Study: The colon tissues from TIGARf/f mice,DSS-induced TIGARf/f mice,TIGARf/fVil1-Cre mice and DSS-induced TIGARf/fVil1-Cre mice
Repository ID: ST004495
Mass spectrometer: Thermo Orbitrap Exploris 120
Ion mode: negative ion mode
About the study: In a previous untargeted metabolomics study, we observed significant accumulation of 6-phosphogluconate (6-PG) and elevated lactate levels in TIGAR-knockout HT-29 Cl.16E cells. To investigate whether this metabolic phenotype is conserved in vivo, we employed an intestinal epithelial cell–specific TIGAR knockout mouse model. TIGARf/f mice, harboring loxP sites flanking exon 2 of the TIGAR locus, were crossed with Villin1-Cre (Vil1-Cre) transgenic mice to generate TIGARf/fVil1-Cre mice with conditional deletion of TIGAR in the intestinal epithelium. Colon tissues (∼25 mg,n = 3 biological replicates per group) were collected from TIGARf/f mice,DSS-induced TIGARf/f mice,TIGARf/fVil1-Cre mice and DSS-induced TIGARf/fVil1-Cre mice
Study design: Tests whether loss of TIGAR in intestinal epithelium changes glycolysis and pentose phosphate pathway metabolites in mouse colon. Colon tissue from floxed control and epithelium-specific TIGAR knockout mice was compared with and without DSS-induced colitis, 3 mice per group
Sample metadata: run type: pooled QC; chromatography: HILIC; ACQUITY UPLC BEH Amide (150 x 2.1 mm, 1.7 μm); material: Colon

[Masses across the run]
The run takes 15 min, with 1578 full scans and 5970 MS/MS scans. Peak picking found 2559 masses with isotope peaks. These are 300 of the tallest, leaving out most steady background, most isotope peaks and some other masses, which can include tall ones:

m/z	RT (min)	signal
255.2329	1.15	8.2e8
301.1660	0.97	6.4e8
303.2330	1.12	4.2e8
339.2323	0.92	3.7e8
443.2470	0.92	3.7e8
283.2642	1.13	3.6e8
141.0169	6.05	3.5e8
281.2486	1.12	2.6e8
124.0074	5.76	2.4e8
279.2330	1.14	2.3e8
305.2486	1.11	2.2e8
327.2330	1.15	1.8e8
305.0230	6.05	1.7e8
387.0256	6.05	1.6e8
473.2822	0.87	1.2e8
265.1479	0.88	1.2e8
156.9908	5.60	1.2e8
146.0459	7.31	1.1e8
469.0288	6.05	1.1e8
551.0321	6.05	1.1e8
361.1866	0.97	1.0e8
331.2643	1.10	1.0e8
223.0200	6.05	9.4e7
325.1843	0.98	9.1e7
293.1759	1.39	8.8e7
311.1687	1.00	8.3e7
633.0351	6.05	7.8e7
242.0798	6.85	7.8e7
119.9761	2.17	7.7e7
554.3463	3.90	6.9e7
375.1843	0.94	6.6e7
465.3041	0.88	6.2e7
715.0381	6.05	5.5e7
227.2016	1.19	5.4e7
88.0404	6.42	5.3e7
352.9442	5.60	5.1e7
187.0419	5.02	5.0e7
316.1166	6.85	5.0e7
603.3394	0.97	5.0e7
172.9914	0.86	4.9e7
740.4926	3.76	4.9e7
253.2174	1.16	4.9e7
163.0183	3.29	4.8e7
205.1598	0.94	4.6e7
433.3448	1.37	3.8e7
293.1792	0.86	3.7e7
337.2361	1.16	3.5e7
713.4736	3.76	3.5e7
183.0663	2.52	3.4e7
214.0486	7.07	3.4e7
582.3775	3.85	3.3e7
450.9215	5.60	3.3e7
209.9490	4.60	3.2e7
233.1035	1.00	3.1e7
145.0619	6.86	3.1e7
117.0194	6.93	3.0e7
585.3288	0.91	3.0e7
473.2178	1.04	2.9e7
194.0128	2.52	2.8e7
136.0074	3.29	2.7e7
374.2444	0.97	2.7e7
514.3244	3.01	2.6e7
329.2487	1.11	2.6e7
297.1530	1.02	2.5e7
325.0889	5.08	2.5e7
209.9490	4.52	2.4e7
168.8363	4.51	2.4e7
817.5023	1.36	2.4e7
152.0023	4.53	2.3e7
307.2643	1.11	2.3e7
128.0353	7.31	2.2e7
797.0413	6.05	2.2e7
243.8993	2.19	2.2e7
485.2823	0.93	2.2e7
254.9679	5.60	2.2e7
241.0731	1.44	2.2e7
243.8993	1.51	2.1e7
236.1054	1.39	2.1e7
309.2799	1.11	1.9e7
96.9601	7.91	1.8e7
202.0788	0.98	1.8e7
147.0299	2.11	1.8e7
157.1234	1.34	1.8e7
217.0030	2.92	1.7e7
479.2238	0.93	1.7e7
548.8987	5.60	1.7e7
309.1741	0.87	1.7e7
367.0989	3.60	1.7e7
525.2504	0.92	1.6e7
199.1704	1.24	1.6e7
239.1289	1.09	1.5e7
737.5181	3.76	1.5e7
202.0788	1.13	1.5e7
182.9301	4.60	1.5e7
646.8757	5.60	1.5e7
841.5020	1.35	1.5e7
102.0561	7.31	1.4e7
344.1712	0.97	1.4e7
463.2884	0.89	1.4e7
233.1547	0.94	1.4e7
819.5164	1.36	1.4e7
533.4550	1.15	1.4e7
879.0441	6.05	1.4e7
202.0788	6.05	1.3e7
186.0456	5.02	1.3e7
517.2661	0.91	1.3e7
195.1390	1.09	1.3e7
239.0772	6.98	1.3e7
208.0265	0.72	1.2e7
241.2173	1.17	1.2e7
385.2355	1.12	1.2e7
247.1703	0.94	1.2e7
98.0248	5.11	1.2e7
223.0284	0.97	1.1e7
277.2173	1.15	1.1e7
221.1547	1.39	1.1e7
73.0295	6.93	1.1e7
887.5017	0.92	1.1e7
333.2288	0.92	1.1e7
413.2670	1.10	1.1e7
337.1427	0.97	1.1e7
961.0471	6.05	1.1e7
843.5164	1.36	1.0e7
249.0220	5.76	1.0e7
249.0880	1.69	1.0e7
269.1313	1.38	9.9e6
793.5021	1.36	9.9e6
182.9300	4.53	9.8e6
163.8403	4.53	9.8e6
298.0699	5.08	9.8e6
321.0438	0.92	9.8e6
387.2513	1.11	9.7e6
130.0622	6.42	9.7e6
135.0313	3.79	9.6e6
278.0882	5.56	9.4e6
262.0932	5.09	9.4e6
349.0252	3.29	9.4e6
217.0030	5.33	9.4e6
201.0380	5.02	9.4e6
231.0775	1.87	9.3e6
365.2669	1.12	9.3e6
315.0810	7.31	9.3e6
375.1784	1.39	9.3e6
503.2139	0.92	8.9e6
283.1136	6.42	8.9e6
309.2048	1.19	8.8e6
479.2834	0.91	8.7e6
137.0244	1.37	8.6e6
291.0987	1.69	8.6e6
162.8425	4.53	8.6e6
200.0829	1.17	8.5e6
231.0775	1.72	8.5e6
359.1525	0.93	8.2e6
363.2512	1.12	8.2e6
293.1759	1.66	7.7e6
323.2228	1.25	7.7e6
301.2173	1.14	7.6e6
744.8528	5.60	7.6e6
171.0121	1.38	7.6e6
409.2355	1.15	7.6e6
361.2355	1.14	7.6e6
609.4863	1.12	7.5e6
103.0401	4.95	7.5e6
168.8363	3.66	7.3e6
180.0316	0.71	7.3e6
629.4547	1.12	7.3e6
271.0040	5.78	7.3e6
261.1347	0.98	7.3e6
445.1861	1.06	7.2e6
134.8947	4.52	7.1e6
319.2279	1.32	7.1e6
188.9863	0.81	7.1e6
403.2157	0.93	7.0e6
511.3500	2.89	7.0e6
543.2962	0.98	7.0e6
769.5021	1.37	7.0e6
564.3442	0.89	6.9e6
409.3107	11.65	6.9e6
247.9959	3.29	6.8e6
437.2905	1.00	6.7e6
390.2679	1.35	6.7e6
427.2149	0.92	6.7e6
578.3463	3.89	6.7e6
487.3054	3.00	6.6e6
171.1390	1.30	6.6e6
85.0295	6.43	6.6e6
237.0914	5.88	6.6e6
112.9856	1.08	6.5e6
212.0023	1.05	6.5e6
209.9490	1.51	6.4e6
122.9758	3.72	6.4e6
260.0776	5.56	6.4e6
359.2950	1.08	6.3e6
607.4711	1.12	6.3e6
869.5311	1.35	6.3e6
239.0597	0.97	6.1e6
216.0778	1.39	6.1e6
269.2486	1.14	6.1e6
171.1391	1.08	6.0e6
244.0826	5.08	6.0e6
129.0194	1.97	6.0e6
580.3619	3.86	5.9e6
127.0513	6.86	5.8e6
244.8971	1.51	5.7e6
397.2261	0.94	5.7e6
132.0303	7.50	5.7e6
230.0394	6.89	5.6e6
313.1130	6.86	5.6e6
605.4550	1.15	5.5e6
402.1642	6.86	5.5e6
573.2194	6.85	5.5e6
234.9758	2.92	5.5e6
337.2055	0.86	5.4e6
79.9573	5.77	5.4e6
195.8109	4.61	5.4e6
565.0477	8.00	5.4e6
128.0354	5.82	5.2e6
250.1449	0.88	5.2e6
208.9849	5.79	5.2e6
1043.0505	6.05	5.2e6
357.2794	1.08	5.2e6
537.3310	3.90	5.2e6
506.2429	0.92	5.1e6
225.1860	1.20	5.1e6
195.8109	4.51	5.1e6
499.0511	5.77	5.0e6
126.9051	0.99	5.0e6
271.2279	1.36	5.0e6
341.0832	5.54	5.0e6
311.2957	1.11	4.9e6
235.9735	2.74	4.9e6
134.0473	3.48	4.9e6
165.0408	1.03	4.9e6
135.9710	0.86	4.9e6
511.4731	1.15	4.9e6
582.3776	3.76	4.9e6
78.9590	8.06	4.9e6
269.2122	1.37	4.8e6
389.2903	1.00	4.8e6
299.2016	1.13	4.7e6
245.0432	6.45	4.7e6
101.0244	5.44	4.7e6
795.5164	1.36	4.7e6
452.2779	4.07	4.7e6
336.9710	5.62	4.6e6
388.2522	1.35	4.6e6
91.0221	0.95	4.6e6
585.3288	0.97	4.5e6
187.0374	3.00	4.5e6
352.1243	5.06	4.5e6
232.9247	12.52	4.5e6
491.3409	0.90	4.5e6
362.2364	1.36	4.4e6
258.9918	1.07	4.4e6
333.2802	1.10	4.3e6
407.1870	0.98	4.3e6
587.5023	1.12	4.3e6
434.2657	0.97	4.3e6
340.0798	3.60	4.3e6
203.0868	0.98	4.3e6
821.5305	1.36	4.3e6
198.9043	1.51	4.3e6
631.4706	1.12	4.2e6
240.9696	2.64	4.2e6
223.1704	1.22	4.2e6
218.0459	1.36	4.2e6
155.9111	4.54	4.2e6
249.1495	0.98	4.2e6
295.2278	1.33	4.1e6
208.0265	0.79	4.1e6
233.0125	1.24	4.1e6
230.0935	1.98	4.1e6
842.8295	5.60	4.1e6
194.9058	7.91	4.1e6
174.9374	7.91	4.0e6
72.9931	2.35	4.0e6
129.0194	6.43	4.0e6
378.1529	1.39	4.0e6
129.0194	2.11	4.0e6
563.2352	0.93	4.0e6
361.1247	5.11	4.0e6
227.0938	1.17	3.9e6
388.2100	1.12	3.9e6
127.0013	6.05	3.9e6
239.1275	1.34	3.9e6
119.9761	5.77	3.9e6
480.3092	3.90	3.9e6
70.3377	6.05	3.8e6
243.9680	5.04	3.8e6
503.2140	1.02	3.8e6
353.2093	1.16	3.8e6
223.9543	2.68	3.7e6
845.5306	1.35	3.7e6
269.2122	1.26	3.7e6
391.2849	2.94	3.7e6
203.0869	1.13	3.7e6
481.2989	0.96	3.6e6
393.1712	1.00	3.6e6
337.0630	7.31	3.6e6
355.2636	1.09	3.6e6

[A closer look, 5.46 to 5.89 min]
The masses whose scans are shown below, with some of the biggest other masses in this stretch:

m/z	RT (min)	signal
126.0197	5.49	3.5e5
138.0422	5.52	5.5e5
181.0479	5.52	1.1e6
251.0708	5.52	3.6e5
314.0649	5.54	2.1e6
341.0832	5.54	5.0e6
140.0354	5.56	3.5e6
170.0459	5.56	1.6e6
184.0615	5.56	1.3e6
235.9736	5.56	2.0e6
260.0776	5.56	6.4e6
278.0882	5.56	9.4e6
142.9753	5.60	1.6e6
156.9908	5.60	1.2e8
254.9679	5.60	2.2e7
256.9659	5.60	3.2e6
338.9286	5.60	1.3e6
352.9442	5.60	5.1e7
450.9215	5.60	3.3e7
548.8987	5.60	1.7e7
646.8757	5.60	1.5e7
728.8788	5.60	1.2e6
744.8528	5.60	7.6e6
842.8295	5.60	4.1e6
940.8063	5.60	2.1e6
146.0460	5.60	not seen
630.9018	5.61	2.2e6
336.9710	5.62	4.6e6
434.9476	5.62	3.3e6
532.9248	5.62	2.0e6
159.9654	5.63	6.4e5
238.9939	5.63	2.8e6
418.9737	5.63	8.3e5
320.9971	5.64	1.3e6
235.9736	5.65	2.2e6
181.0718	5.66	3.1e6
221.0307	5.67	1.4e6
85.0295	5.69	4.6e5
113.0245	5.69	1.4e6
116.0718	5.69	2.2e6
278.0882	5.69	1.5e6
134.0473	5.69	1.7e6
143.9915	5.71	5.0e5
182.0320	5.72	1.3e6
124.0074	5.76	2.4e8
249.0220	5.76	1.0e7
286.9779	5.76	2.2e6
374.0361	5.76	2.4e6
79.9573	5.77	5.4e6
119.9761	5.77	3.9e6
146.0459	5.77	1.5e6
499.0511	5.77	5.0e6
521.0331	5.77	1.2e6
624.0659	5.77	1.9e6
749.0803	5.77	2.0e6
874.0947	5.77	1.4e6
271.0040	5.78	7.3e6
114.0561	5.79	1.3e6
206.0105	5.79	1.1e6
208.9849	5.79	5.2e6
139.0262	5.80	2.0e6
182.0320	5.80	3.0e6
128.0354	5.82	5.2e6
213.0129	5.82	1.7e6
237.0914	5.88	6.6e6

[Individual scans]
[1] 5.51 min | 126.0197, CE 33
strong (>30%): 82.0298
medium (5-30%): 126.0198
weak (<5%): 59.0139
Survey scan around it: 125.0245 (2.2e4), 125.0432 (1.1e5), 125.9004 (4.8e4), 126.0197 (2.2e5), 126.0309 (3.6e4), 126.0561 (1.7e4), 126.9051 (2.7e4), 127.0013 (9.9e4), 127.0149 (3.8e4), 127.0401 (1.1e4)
Likely formula C5H5NO3 ([M-H]-, ion C5H4NO3-).
Annotated peaks: 59.0139 = C2H3O2- | 82.0298 = C4H4NO- | 126.0198 = precursor

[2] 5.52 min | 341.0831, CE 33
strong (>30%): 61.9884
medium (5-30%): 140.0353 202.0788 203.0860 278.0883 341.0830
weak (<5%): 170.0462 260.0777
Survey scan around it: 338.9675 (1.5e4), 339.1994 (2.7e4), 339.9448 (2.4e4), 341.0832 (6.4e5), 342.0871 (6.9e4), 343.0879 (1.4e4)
By mass alone: 140.0353 C6H6NO3-. Ranked ion formulas (unconfirmed): C10H17N2O11-, score 0.35.

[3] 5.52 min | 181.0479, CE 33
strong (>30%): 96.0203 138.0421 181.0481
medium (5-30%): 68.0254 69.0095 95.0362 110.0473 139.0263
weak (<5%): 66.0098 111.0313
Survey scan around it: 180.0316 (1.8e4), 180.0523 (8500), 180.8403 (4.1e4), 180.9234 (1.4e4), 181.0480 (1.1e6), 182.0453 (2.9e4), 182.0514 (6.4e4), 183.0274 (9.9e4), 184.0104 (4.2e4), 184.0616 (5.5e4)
Likely formula C5H6N6O2 ([M-H]-, ion C5H5N6O2-).
Annotated peaks: 69.0095 = C2HN2O- | 96.0203 = C3H2N3O- | 139.0263 = C4H3N4O2- | 181.0481 = precursor
Candidates for C5H6N6O2 [M-H]-, with the chance of each: NC1=NC2(N=C(N)NC2=O)C(=O)N1 (in silico) (0.06) | 2,6-diamino-5-hydroxy-7H-purin-8-one, NC1=NC2=NC(=O)NC2(O)C(N)=N1 (0.04) | none of these (0.90)

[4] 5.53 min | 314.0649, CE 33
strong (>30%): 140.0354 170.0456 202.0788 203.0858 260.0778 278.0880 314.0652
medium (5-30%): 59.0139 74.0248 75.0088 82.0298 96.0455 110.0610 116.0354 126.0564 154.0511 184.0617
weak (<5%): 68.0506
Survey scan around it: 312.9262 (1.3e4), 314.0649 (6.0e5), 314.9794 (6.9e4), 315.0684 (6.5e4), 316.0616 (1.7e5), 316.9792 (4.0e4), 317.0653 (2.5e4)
Likely formula C10H17NO8 ([M+Cl]-, ion C10H17ClNO8-). This ion alone may not settle the call.
Annotated peaks: 59.0139 = C2H3O2- | 68.0506 = C4H6N- | 74.0248 = C2H4NO2- | 75.0088 = C2H3O3- | 82.0298 = C4H4NO- | 96.0455 = C5H6NO- | 110.0610 = C6H8NO- | 116.0354 = C4H6NO3- | 126.0564 = C6H8NO2- | 140.0354 = C6H6NO3- | 154.0511 = C7H8NO3- | 170.0456 = C7H8NO4- | 184.0617 = C8H10NO4- | 260.0778 = C10H14NO7- | 278.0880 = C10H16NO8- | 314.0652 = precursor

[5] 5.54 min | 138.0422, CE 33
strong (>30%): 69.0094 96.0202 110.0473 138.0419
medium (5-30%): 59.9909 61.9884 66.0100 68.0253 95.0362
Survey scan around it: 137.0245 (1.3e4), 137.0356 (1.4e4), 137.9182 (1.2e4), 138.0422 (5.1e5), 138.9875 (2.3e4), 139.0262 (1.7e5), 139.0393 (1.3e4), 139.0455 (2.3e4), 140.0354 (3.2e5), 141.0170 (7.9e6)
Appears at about the same time as scan 3, which has this ion among its fragments, so it may be a piece formed before the scan. From this scan alone: Ion formula C4H4N5O-; adduct and structure open.
Annotated peaks: 69.0094 = C2HN2O- | 96.0202 = C3H2N3O- | 138.0419 = precursor

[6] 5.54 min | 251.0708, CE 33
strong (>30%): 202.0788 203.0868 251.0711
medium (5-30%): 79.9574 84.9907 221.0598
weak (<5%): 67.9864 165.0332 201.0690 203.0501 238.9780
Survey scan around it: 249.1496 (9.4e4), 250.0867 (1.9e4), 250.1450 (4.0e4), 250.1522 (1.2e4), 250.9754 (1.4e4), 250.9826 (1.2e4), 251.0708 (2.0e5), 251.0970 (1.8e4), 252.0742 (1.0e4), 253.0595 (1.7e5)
Ranked ion formulas (unconfirmed): C16H11O3-, score 0.17.

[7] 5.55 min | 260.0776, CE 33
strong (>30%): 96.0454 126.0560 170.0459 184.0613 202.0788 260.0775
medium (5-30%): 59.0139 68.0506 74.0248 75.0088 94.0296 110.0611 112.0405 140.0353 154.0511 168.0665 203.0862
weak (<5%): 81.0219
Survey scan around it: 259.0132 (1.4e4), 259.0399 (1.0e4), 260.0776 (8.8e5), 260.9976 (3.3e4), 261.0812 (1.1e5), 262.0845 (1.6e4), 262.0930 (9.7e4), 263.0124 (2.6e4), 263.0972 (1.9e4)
Elutes with scan 4, and the two masses fit one molecule, C10H17NO8, as [M+Cl]- there and [M-H-H2O]- here. So this ion is probably C10H14NO7-.
Annotated peaks: 59.0139 = C2H3O2- | 68.0506 = C4H6N- | 74.0248 = C2H4NO2- | 75.0088 = C2H3O3- | 94.0296 = C5H4NO- | 96.0454 = C5H6NO- | 110.0611 = C6H8NO- | 112.0405 = C5H6NO2- | 126.0560 = C6H8NO2- | 140.0353 = C6H6NO3- | 154.0511 = C7H8NO3- | 168.0665 = C8H10NO3- | 170.0459 = C7H8NO4- | 184.0613 = C8H10NO4- | 260.0775 = precursor

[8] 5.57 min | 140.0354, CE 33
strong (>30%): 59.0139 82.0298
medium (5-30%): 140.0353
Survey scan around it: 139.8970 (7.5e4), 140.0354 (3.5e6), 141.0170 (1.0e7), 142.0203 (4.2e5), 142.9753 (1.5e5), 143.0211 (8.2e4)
Elutes with scan 4, whose fragments include this mass, so it may be a piece broken off in the ion source. From this scan alone: Likely formula C6H7NO3 ([M-H]-, ion C6H6NO3-).
Annotated peaks: 59.0139 = C2H3O2- | 82.0298 = C4H4NO- | 140.0353 = precursor

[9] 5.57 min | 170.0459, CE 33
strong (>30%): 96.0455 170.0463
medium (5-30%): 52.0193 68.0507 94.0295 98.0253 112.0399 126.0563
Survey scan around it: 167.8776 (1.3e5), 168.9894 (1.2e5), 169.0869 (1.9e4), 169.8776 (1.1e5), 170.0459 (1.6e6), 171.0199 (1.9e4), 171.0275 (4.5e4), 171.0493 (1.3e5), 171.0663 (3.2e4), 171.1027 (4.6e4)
Elutes with scan 4, which has this ion among its fragments, so it may be a piece broken off in the ion source. Without that clue: Ion formula C7H8NO4-; adduct and structure open.
Annotated peaks: 52.0193 = C3H2N- | 68.0507 = C4H6N- | 94.0295 = C5H4NO- | 96.0455 = C5H6NO- | 98.0253 = C4H4NO2- | 112.0399 = C5H6NO2- | 126.0563 = C6H8NO2- | 170.0463 = precursor

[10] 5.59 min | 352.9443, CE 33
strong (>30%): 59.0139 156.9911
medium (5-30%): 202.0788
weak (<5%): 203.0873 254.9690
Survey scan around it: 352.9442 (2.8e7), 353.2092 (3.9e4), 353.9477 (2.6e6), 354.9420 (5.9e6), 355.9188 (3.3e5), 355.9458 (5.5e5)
Probably not a sample metabolite as such: salt cluster ion, C6H12O10PK2-.

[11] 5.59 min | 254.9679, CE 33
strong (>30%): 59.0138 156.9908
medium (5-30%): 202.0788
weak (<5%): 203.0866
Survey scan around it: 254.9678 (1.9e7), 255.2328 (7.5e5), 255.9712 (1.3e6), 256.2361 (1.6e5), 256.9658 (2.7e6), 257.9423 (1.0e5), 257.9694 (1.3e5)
Probably not a sample metabolite as such: salt cluster ion, C4H9O8PK-.

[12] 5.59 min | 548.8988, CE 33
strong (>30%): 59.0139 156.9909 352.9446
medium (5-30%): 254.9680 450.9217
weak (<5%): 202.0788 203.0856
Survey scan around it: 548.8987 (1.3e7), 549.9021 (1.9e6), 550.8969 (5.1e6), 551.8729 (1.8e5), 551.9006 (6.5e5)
Probably not a sample metabolite as such: salt cluster ion, C6H8O14F6P2Na3-.

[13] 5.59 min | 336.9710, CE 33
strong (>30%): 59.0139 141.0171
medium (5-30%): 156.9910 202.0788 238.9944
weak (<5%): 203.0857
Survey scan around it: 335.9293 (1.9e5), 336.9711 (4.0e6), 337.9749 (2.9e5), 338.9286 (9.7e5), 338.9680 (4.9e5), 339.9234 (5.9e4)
Probably not a sample metabolite as such: salt cluster ion, C8H12O8NaK2-.

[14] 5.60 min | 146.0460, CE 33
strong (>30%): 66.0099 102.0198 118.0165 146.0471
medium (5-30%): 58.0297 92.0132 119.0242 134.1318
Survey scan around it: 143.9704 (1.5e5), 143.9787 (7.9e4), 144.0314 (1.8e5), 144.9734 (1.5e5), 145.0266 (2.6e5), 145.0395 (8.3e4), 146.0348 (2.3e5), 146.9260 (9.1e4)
Ion formula C5H8NO4-; adduct and structure open.

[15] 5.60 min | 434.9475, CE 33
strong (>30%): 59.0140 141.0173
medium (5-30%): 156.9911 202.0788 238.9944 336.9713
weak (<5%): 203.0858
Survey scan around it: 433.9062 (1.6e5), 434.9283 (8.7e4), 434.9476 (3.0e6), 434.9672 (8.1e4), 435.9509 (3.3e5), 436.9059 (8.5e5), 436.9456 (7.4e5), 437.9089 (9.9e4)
Probably not a sample metabolite as such: salt cluster ion, C8H15O12PNaK2-.

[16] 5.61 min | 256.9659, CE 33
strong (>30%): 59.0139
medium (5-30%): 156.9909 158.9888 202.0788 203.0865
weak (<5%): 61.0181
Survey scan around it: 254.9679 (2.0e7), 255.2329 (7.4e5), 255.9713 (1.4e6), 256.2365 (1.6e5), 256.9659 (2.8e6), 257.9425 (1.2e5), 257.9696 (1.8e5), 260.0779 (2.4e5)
Precursor loses H3PO4 to 158.9888.

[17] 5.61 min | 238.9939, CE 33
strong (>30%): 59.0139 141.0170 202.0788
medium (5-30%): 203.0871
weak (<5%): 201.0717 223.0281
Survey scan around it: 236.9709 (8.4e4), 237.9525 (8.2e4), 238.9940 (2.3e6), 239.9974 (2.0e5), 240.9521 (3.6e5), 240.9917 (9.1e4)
Probably not a sample metabolite as such: salt cluster ion, C4H9O8PNa-.

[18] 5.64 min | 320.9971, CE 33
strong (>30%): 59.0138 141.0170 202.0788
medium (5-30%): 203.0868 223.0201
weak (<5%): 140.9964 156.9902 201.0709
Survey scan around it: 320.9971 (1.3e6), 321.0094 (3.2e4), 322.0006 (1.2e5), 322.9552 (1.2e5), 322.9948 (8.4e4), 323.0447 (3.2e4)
Precursor loses H3PO4 to 223.0201. By mass alone: 59.0138 C2H3O2-.

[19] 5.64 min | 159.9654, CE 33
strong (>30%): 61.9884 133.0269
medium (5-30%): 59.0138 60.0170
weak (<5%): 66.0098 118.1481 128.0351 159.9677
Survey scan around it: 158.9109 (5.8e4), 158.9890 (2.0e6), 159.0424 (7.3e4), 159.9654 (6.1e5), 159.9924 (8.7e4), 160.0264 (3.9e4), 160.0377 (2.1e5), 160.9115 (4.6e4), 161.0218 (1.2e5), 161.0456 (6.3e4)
Probably not a sample metabolite as such: salt cluster ion, C2H3NO5K-.

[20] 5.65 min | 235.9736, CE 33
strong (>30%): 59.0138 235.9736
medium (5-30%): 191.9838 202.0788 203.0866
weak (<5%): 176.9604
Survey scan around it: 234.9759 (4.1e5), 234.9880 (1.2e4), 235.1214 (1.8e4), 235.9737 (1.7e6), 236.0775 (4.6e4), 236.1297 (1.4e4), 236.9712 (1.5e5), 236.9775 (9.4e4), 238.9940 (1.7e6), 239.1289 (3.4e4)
Precursor loses CO2 to 191.9838.

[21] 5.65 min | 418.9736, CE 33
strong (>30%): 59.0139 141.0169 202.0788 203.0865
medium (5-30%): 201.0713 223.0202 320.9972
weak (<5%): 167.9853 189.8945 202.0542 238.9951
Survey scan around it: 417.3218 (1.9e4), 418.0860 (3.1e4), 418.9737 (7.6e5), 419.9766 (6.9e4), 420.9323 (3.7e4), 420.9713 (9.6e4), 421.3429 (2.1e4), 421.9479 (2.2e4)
Precursor loses H3PO4 to 320.9972. By mass alone: 59.0139 C2H3O2-.

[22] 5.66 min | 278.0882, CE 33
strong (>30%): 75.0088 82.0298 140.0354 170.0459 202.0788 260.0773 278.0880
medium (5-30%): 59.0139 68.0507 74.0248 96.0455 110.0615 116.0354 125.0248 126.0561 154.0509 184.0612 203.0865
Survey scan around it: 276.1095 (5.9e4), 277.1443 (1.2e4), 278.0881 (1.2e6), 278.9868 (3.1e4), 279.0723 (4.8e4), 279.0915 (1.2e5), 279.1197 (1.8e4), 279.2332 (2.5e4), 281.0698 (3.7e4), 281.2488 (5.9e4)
Likely formula C10H17NO8 ([M-H]-, ion C10H16NO8-). Likely class: Organooxygen compounds.
Annotated peaks: 59.0139 = C2H3O2- | 68.0507 = C4H6N- | 74.0248 = C2H4NO2- | 75.0088 = C2H3O3- | 82.0298 = C4H4NO- | 96.0455 = C5H6NO- | 110.0615 = C6H8NO- | 116.0354 = C4H6NO3- | 125.0248 = C6H5O3- | 126.0561 = C6H8NO2- | 140.0354 = C6H6NO3- | 154.0509 = C7H8NO3- | 170.0459 = C7H8NO4- | 184.0612 = C8H10NO4- | 260.0773 = C10H14NO7- | 278.0880 = precursor

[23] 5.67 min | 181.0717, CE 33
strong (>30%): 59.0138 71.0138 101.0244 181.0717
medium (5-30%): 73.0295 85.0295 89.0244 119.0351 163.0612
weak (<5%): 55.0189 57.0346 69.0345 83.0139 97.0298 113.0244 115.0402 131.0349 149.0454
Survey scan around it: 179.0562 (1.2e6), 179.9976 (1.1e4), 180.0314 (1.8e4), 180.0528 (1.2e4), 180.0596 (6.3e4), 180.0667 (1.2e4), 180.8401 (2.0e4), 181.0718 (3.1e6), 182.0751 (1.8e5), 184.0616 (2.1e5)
Formula C6H14O6, ion [M-H]-. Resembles Mannitol (OCC(O)C(O)C(O)C(O)CO) but not peak for peak; possibly an isomer. Compound class: Organic oxygen compounds > Organooxygen compounds.
Annotated peaks: 55.0189 = C3H3O- | 57.0346 = C3H5O- | 59.0138 = C2H3O2- | 69.0345 = C4H5O- | 71.0138 = C3H3O2- | 73.0295 = C3H5O2- | 83.0139 = C4H3O2- | 85.0295 = C4H5O2- | 89.0244 = C3H5O3- | 97.0298 = C5H5O2- | 101.0244 = C4H5O3- | 113.0244 = C5H5O3- | 115.0402 = C5H7O3- | 119.0351 = C4H7O4- | 131.0349 = C5H7O4- | 149.0454 = C5H9O5- | 163.0612 = C6H11O5- | 181.0717 = precursor

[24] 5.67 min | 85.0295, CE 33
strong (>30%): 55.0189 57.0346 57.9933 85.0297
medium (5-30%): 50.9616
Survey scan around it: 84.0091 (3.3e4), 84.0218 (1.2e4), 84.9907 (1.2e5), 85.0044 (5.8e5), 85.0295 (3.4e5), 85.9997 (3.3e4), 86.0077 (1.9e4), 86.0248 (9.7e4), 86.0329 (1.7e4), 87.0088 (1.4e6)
Likely formula C4H6O2 ([M-H]-, ion C4H5O2-).
Annotated peaks: 55.0189 = C3H3O- | 57.0346 = C3H5O- | 85.0297 = precursor
Candidates for C4H6O2 [M-H]-, with the chance of each: Methacrylic acid, C=C(C)C(=O)O (0.16) | Crotonic acid, CC=CC(=O)O (0.14) | none of these (0.70)

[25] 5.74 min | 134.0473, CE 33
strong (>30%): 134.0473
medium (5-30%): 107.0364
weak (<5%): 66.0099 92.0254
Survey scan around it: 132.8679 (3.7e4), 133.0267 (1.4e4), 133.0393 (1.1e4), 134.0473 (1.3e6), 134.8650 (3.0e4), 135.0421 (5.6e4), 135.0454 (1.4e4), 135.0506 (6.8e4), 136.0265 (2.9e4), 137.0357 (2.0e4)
[M-H]- of C5H5N5; best candidate, uncertain: Adenine, Nc1nc[nH]c2ncnc1-2.
Annotated peaks: 92.0254 = C4H2N3- | 107.0364 = C4H3N4- | 134.0473 = precursor
Candidates for C5H5N5 [M-H]-, with the chance of each: Adenine, Nc1nc[nH]c2ncnc1-2 (0.61) | 1H-Pyrazolo[3,4-d]pyrimidin-4-amine, Nc1ncnc2[nH]ncc12 (0.06) | none of these (0.33)

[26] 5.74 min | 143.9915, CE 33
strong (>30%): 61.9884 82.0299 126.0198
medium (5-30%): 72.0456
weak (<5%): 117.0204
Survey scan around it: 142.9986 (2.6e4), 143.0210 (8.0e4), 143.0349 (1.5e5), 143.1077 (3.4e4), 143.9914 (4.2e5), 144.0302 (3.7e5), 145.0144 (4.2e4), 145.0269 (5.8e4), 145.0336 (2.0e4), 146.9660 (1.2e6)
Unknown.

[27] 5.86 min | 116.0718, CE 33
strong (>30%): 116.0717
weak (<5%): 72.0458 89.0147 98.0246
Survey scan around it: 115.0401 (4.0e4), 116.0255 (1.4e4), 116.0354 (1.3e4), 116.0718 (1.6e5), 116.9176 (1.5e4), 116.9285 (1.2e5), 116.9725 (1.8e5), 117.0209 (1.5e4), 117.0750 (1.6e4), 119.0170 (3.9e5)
Likely formula C5H11NO2 ([M-H]-, ion C5H10NO2-).

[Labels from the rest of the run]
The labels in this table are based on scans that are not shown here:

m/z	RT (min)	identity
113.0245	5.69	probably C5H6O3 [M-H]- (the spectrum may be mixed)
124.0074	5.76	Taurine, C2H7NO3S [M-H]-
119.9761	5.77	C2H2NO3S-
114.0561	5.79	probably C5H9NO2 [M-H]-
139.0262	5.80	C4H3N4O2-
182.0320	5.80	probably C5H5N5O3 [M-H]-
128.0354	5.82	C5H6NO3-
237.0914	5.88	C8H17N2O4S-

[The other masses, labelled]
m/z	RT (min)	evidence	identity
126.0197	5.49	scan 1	probably C5H5NO3 [M-H]-
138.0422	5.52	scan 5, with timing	C4H4N5O-, probably an in-source fragment of the molecule that gives 181.0479 (C5H6N6O2)
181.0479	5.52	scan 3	probably C5H6N6O2 [M-H]-
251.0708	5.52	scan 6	unknown
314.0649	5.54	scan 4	probably C10H17NO8 [M+Cl]-
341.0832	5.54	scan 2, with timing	probably [M+NO3]- of the molecule that gives 314.0649 (C10H17NO8)
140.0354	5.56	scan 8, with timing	C6H6NO3-, probably an in-source fragment of the molecule that gives 314.0649 (C10H17NO8)
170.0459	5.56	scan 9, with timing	C7H8NO4-, probably an in-source fragment of the molecule that gives 314.0649 (C10H17NO8)
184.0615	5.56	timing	probably an in-source fragment of the molecule that gives 314.0649 (C10H17NO8)
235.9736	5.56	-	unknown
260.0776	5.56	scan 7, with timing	probably [M-H-H2O]- of the molecule that gives 314.0649 (C10H17NO8)
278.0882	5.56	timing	probably [M-H]- of the molecule that gives 314.0649 (C10H17NO8)
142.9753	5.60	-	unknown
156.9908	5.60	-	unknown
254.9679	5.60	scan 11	probably a salt cluster ion
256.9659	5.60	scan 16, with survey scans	probably an isotope peak of 254.9679
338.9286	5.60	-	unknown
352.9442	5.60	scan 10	probably a salt cluster ion
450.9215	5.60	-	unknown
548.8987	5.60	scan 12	probably a salt cluster ion
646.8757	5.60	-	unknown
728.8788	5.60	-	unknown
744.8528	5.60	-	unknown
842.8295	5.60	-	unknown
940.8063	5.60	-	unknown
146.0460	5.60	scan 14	probably C5H8NO4- (not in the survey scan, so doubtful)
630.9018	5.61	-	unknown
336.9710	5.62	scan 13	probably a salt cluster ion
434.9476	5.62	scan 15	probably a salt cluster ion
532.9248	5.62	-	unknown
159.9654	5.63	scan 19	probably a salt cluster ion
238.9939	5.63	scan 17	probably a salt cluster ion
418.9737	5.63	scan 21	unknown
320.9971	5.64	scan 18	unknown
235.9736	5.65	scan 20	unknown
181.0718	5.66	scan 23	tentatively Mannitol or an isomer, C6H14O6 [M-H]-
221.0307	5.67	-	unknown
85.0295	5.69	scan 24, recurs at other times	probably C4H6O2 [M-H]- (perhaps background, or a peak's tail)
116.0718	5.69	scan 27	probably C5H11NO2 [M-H]-
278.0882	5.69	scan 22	probably C10H17NO8 [M-H]-
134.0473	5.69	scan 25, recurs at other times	tentatively Adenine, C5H5N5 [M-H]- (perhaps background, or a peak's tail)
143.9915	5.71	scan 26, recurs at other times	unknown (perhaps background, or a peak's tail)
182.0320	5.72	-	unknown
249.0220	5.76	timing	probably [2M-H]- of the molecule that gives 124.0074 (Taurine)
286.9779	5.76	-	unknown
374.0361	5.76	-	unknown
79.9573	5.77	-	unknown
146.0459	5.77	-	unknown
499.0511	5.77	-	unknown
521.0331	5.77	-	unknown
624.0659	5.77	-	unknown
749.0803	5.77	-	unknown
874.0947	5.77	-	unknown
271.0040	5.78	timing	probably [2M+Na-2H]- of the molecule that gives 124.0074 (Taurine)
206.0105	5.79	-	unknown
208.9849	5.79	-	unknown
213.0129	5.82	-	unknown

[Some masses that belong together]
- At 5.52 min, 2 masses probably come from one molecule, C5H6N6O2: 181.0479 [M-H]- and 138.0422 fragment.
- At 5.54 min, 7 masses probably come from one molecule, C10H17NO8: 314.0649 [M+Cl]-, 278.0882 [M-H]-, 341.0832 [M+NO3]-, 260.0776 [M-H-H2O]-, 140.0354 fragment, 170.0459 fragment and 184.0615 fragment.
- At 5.76 min, 3 masses probably come from one molecule, Taurine (C2H7NO3S): 124.0074 [M-H]-, 249.0220 [2M-H]- and 271.0040 [2M+Na-2H]-.